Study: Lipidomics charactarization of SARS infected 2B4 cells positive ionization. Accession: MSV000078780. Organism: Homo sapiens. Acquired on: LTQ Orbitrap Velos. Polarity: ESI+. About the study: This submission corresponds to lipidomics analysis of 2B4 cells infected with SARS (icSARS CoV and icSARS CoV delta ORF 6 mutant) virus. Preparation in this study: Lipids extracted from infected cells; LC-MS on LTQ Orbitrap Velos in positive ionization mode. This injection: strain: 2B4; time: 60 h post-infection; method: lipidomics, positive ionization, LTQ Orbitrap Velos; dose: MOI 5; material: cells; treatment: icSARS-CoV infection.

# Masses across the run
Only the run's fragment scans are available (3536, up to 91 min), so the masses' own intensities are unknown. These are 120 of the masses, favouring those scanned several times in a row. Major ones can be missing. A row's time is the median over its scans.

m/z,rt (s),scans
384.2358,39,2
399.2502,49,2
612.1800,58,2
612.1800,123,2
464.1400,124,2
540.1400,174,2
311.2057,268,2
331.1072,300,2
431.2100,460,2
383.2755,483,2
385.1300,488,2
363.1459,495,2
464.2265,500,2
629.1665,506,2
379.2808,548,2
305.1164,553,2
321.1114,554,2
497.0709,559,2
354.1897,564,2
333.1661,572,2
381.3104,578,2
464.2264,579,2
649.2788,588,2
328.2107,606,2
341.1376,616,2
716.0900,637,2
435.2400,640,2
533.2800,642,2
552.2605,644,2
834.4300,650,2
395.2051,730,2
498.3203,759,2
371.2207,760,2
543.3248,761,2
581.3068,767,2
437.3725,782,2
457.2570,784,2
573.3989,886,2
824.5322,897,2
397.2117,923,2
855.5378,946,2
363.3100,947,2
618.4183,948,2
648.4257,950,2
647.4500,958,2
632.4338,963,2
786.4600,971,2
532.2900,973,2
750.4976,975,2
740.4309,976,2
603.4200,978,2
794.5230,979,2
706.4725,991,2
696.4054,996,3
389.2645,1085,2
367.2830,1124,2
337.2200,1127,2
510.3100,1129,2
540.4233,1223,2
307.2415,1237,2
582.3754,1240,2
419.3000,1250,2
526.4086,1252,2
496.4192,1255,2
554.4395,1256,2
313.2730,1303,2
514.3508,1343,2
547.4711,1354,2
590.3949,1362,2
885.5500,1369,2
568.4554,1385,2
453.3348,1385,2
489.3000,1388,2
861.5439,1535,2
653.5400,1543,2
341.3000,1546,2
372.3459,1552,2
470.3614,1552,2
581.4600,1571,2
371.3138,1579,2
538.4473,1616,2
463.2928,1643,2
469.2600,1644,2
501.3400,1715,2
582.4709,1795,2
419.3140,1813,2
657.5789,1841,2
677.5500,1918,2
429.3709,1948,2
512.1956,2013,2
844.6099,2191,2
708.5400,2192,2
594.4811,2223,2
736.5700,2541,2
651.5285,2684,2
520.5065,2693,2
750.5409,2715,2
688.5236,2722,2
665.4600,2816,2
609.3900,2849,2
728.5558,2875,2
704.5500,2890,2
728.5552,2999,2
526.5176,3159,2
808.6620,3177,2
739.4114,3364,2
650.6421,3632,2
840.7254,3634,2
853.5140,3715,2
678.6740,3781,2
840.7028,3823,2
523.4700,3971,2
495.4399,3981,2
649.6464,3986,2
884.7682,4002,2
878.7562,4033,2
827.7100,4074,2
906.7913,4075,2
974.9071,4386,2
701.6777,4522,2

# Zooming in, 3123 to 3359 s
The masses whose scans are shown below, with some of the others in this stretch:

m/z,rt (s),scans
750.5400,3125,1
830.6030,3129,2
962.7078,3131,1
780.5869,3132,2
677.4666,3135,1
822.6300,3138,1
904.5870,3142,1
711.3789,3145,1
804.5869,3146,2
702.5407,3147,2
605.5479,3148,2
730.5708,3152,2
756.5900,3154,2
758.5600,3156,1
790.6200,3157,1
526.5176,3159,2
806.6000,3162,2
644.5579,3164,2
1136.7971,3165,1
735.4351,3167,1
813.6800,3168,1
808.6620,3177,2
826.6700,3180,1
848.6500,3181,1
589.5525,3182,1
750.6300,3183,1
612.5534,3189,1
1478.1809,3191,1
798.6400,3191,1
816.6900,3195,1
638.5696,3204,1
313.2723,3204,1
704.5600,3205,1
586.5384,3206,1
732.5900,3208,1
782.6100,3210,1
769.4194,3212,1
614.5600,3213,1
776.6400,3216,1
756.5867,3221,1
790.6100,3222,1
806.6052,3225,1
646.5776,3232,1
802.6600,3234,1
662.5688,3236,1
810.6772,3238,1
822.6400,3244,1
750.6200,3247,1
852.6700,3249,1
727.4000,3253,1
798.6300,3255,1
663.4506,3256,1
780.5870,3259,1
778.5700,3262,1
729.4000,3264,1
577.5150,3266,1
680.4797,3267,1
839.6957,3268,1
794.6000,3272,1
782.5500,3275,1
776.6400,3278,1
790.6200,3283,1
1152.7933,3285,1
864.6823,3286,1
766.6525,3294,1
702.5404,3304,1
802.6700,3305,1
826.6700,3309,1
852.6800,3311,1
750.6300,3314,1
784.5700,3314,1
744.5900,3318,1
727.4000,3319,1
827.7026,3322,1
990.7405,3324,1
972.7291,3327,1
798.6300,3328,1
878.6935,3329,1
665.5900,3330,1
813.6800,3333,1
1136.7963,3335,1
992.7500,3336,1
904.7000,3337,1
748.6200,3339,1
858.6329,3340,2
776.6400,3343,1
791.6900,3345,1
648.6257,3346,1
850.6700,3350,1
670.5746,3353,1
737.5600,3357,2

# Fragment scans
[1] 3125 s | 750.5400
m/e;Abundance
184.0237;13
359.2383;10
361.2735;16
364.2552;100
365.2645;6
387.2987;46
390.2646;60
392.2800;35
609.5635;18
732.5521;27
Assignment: Fragments: 392.2800 C23H38NO4+, 390.2646 C23H36NO4+, 361.2735 C23H37O3+. Best ion formula, uncertain: C43H77NO7P+.

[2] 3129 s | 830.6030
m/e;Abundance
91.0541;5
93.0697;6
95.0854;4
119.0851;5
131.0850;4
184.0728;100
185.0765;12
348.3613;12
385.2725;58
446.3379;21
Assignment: Composition C49H85NO7P+; not identified further. Estimated probability 0.99. Class: Glycerophospholipids.

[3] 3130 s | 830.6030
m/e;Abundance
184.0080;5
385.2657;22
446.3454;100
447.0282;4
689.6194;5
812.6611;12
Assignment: Best ion formula, uncertain: C49H85NO7P+. A better scan would help confirm this.

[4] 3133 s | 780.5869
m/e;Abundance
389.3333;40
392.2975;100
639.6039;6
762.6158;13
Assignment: Best ion formula, uncertain: C45H83NO7P+. A better scan would help confirm this.

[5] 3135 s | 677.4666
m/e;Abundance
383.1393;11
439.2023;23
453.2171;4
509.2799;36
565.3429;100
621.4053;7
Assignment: Peaks explained: 621.4053 C39H58O4P+, 565.3429 C35H50O4P+, 509.2799 C31H42O4P+, 439.2023 C26H32O4P+, 383.1393 C22H24O4P+. Best ion formula, uncertain: C43H66O4P+. Estimated probability 0.52.

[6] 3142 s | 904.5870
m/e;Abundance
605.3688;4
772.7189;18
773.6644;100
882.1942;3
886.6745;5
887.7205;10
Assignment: Best ion formula, uncertain: C47H87NO13P+. Some main peaks are unassigned, so the spectrum may be mixed.

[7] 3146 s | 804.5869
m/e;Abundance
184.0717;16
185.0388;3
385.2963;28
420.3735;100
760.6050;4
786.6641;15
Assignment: Best ion formula, uncertain: C47H83NO7P+. Estimated probability 0.87. Class: Glycerophospholipids. A better scan would help confirm this.

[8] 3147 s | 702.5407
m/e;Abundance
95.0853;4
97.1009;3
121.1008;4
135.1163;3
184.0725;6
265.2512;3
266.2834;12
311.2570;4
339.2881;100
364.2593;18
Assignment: Peaks explained: 364.2593 C18H39NO4P+, 339.2881 C21H39O3+, 266.2834 C18H36N+, 184.0725 C5H15NO4P+. C39H77NO7P+; most likely C39H76NO7P as [M+H]+. No structure assigned. Estimated probability 0.99. Class: Glycerophospholipids.

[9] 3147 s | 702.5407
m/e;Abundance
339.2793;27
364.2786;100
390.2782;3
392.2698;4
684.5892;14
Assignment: Best ion formula, uncertain: C39H77NO7P+. A better scan would help confirm this.

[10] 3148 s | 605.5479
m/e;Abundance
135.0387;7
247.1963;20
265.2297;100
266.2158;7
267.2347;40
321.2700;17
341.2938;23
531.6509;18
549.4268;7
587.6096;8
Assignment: Best ion formula, uncertain: C39H73O4+.

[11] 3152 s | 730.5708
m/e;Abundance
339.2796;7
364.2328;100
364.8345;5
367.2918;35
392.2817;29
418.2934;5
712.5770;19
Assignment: Composition C41H81NO7P+; not identified further.

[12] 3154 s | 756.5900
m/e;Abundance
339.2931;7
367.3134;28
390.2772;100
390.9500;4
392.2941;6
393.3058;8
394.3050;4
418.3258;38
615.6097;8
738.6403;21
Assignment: Best ion formula, uncertain: C43H83NO7P+. A better scan would help confirm this. Estimated probability 0.70.

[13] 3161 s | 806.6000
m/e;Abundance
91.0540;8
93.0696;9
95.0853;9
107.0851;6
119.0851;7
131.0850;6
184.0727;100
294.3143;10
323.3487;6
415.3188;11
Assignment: Assigned ions: 415.3188 C27H43O3+, 294.3143 C20H40N+, 184.0727 C5H15NO4P+. Best ion formula, uncertain: C47H85NO7P+. Estimated probability 0.69.

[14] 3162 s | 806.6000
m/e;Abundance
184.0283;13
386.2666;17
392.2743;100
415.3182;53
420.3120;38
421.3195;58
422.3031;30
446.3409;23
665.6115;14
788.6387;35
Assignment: Best ion formula, uncertain: C47H85NO7P+. A better scan would help confirm this. Estimated probability 0.70.

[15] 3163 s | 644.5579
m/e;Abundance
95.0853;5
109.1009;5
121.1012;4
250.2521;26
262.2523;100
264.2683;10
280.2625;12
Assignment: Best ion formula, uncertain: C41H74NO4+. A better scan would help confirm this. Estimated probability 0.78.

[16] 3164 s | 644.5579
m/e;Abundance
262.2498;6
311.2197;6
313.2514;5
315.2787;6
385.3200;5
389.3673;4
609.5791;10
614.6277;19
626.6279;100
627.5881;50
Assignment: Reads as inorganic or metal-containing ion. Estimated probability 0.80.

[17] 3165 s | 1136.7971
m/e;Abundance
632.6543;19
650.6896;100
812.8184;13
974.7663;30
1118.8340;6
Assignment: C60H114NO18+; most likely C60H113NO18 as [M+H]+. No structure assigned. A better scan would help confirm this. Estimated probability 0.76.
Possible structures for C60H113NO18 [M+H]+ (probability): CCCCCCCCCCCCCC=CC(O)C(COC1OC(CO)C(OC2OC(CO)C(OC3OC(CO)C(O)C(O)C3O)C(O)C2O)C(O)C1O)NC(=O)CCCCCCCCCCCCCCCCCCCCCCC, p=19%; Gb3Cer d18:0/24:1, CCCCCCCCC=CCCCCCCCCCCCCCC(=O)NC(COC1OC(CO)C(OC2OC(CO)C(OC3OC(CO)C(O)C(O)C3O)C(O)C2O)C(O)C1O)C(O)CCCCCCCCCCCCCCC, p=5%; CCCCCCCCCCCCCC=CC(O)C(COC1OC(CO)C(O)C(OC2OC(CO)C(O)C(O)C2O)C1OC1OC(CO)C(O)C(O)C1O)NC(=O)CCCCCCCCCCCCCCCCCCCCCCC, p=4%; iGb3Cer d18:0/24:1, CCCCCCCCC=CCCCCCCCCCCCCCC(=O)NC(COC1OC(CO)C(OC2OC(CO)C(O)C(OC3OC(CO)C(O)C(O)C3O)C2O)C(O)C1O)C(O)CCCCCCCCCCCCCCC, p=4%; something else, p=68%

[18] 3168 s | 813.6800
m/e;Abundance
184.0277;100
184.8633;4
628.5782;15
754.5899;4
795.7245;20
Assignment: Best ion formula, uncertain: C47H94N2O6P+. A better scan would help confirm this. Estimated probability 0.69.

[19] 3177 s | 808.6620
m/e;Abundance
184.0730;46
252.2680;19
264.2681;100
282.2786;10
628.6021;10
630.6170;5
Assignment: Assigned ions: 282.2786 C18H36NO+, 264.2681 C18H34N+, 252.2680 C17H34N+. hexosylceramide; HexCer 18:1;O2/24:2; C48H89NO8; [M+H]+.

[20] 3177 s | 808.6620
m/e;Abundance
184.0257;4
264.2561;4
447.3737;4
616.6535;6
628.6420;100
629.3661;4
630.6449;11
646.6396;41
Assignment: Composition C48H90NO8+; not identified further. A better scan would help confirm this.

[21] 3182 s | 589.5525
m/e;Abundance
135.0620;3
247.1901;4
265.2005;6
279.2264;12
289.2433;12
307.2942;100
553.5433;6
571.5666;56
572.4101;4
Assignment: Composition C39H73O3+; not identified further. A better scan would help confirm this. Some main peaks are unassigned, so the spectrum may be mixed.

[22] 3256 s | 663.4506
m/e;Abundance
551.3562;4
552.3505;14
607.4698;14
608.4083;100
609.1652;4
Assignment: Composition C42H64O4P+; not identified further. A better scan would help confirm this.

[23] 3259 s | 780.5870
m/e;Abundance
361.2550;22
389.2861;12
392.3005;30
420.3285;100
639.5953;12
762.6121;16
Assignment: Composition C45H83NO7P+; not identified further. A better scan would help confirm this.

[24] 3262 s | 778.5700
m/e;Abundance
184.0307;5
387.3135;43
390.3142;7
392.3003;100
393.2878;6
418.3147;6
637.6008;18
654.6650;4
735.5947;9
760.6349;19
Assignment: Best ion formula, uncertain: C45H81NO7P+.

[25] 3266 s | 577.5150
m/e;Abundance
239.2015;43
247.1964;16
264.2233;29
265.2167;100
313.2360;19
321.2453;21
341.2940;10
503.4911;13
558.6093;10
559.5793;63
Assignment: Best ion formula, uncertain: C37H69O4+. A better scan would help confirm this.

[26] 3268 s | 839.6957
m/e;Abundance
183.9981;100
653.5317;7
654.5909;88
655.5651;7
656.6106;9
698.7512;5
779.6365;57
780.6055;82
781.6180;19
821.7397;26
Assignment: Best ion formula, uncertain: C49H96N2O6P+. A better scan would help confirm this. Some main peaks are unassigned, so the spectrum may be mixed.

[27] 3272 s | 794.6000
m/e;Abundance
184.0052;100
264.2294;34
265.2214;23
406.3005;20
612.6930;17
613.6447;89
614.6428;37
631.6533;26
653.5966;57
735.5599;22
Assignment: Best ion formula, uncertain: C46H85NO7P+. A better scan would help confirm this. Some main peaks are unassigned, so the spectrum may be mixed.

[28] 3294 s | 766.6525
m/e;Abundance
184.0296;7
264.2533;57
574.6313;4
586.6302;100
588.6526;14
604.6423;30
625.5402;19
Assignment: Probably HexCer 40:1;O2, C46H89NO8, as [M+H-H2O]+. A better scan would help confirm this. Estimated probability 0.71.

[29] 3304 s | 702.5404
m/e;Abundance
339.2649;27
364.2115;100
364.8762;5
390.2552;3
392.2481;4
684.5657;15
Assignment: Composition C39H77NO7P+; not identified further. A better scan would help confirm this.

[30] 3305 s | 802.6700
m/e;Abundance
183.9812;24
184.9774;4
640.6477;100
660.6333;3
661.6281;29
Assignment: Best ion formula, uncertain: C46H92NO9+. A better scan would help confirm this. Estimated probability 0.61.

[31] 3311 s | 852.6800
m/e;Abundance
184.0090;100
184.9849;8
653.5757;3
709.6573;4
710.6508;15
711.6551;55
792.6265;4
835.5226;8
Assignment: Best ion formula, uncertain: C50H95NO7P+. A better scan would help confirm this.

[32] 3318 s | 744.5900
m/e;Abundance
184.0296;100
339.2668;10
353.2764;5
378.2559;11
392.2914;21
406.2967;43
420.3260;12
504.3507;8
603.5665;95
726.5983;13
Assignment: Best ion formula, uncertain: C42H83NO7P+. A better scan would help confirm this. Estimated probability 0.62.

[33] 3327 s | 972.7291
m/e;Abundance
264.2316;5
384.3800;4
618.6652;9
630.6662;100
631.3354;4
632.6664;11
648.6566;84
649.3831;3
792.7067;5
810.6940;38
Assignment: C54H102NO13+; most likely C54H101NO13 as [M+H]+. No structure assigned. A better scan would help confirm this. Estimated probability 0.89.

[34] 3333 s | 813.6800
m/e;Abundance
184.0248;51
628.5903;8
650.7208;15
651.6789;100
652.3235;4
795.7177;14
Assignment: Best ion formula, uncertain: C47H94N2O6P+. A better scan would help confirm this. Estimated probability 0.68.

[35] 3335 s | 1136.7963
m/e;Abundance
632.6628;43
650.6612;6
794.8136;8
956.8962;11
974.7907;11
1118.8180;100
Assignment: Best ion formula, uncertain: C60H114NO18+. A better scan would help confirm this. Some main peaks are unassigned, so the spectrum may be mixed.

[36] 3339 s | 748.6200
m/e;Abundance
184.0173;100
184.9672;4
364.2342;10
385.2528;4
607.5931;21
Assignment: Best ion formula, uncertain: C42H87NO7P+. A better scan would help confirm this.

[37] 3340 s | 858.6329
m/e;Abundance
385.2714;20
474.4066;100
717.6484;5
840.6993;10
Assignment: Composition C51H89NO7P+; not identified further. Estimated probability 0.96. Class: Glycerophospholipids. A better scan would help confirm this.

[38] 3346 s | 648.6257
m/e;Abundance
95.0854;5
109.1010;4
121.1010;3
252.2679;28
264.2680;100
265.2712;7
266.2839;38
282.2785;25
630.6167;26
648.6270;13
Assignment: Assigned product ions: 266.2839 C18H36N+, 264.2680 C18H34N+. The fragments point to ceramide: Cer 18:1;O2/24:1, C42H81NO3, [M+H]+. Double-bond positions are not determined.

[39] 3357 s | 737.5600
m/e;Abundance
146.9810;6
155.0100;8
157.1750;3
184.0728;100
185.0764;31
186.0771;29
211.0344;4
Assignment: Peaks explained: 184.0728 C5H15NO4P+, 155.0100 C3H8O5P+. Probably SM 37:5;O2, C42H77N2O6P, as [M+H]+. Estimated probability 0.77.

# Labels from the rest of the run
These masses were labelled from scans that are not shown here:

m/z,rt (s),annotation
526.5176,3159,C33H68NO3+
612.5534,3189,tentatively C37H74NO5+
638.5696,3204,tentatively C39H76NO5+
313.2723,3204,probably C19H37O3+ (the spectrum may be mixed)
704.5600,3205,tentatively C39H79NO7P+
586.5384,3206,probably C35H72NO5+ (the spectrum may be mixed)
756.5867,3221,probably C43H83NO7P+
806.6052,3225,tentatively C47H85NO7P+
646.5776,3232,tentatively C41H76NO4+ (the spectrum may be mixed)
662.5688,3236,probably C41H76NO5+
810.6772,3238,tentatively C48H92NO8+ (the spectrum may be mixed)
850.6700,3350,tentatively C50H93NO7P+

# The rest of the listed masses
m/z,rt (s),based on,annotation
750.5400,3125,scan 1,tentatively C43H77NO7P+
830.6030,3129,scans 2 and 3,C49H85NO7P+
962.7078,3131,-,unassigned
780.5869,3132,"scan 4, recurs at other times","tentatively C45H83NO7P+ (perhaps background, or a peak's tail)"
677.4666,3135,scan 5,tentatively C43H66O4P+
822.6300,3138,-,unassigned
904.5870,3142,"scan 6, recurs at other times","tentatively C47H87NO13P+ (the spectrum may be mixed) (perhaps background, or a peak's tail)"
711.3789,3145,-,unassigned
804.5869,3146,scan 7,tentatively C47H83NO7P+
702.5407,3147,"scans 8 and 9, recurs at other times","probably C39H76NO7P [M+H]+ (perhaps background, or a peak's tail)"
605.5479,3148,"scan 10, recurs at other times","tentatively C39H73O4+ (perhaps background, or a peak's tail)"
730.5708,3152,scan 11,probably C41H81NO7P+
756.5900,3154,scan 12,tentatively C43H83NO7P+
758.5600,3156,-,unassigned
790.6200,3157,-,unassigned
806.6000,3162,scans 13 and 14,tentatively C47H85NO7P+
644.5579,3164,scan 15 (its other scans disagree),tentatively C41H74NO4+
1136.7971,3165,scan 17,probably C60H113NO18 [M+H]+
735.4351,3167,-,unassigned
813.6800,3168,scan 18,tentatively C47H94N2O6P+
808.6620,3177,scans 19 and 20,"HexCer 18:1;O2/24:2, C48H89NO8 [M+H]+"
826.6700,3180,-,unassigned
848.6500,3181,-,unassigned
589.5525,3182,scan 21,probably C39H73O3+ (the spectrum may be mixed)
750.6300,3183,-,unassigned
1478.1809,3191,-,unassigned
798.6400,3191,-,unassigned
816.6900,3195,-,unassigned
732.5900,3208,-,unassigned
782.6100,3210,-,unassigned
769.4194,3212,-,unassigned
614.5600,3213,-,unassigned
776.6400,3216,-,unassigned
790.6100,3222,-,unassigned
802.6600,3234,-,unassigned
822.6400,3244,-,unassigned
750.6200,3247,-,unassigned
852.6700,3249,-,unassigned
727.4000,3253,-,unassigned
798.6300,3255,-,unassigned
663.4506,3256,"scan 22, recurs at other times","probably C42H64O4P+ (perhaps background, or a peak's tail)"
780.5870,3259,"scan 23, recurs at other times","probably C45H83NO7P+ (perhaps background, or a peak's tail)"
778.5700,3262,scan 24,tentatively C45H81NO7P+
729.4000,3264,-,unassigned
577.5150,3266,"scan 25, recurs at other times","tentatively C37H69O4+ (perhaps background, or a peak's tail)"
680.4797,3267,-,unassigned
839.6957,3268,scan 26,tentatively C49H96N2O6P+ (the spectrum may be mixed)
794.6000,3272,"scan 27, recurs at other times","tentatively C46H85NO7P+ (the spectrum may be mixed) (perhaps background, or a peak's tail)"
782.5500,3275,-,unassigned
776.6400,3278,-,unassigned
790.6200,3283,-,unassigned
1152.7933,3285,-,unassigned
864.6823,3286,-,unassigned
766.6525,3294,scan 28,"likely HexCer 40:1;O2, C46H89NO8 [M+H-H2O]+"
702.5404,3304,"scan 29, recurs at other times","probably C39H77NO7P+ (perhaps background, or a peak's tail)"
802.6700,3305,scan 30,tentatively C46H92NO9+
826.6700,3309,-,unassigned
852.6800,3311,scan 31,tentatively C50H95NO7P+
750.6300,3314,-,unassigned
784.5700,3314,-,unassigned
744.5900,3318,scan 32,tentatively C42H83NO7P+
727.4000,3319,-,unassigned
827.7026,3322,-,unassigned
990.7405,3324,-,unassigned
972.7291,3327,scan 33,probably C54H101NO13 [M+H]+
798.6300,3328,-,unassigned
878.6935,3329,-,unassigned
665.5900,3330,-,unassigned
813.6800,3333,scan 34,tentatively C47H94N2O6P+
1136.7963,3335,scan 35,tentatively C60H114NO18+ (the spectrum may be mixed)
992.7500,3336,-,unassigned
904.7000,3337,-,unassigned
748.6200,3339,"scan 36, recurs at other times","tentatively C42H87NO7P+ (perhaps background, or a peak's tail)"
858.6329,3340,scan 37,probably C51H89NO7P+
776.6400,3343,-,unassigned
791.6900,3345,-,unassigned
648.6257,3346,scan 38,"Cer 18:1;O2/24:1, C42H81NO3 [M+H]+"
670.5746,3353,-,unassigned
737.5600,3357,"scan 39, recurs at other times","likely SM 37:5;O2, C42H77N2O6P [M+H]+ (perhaps background, or a peak's tail)"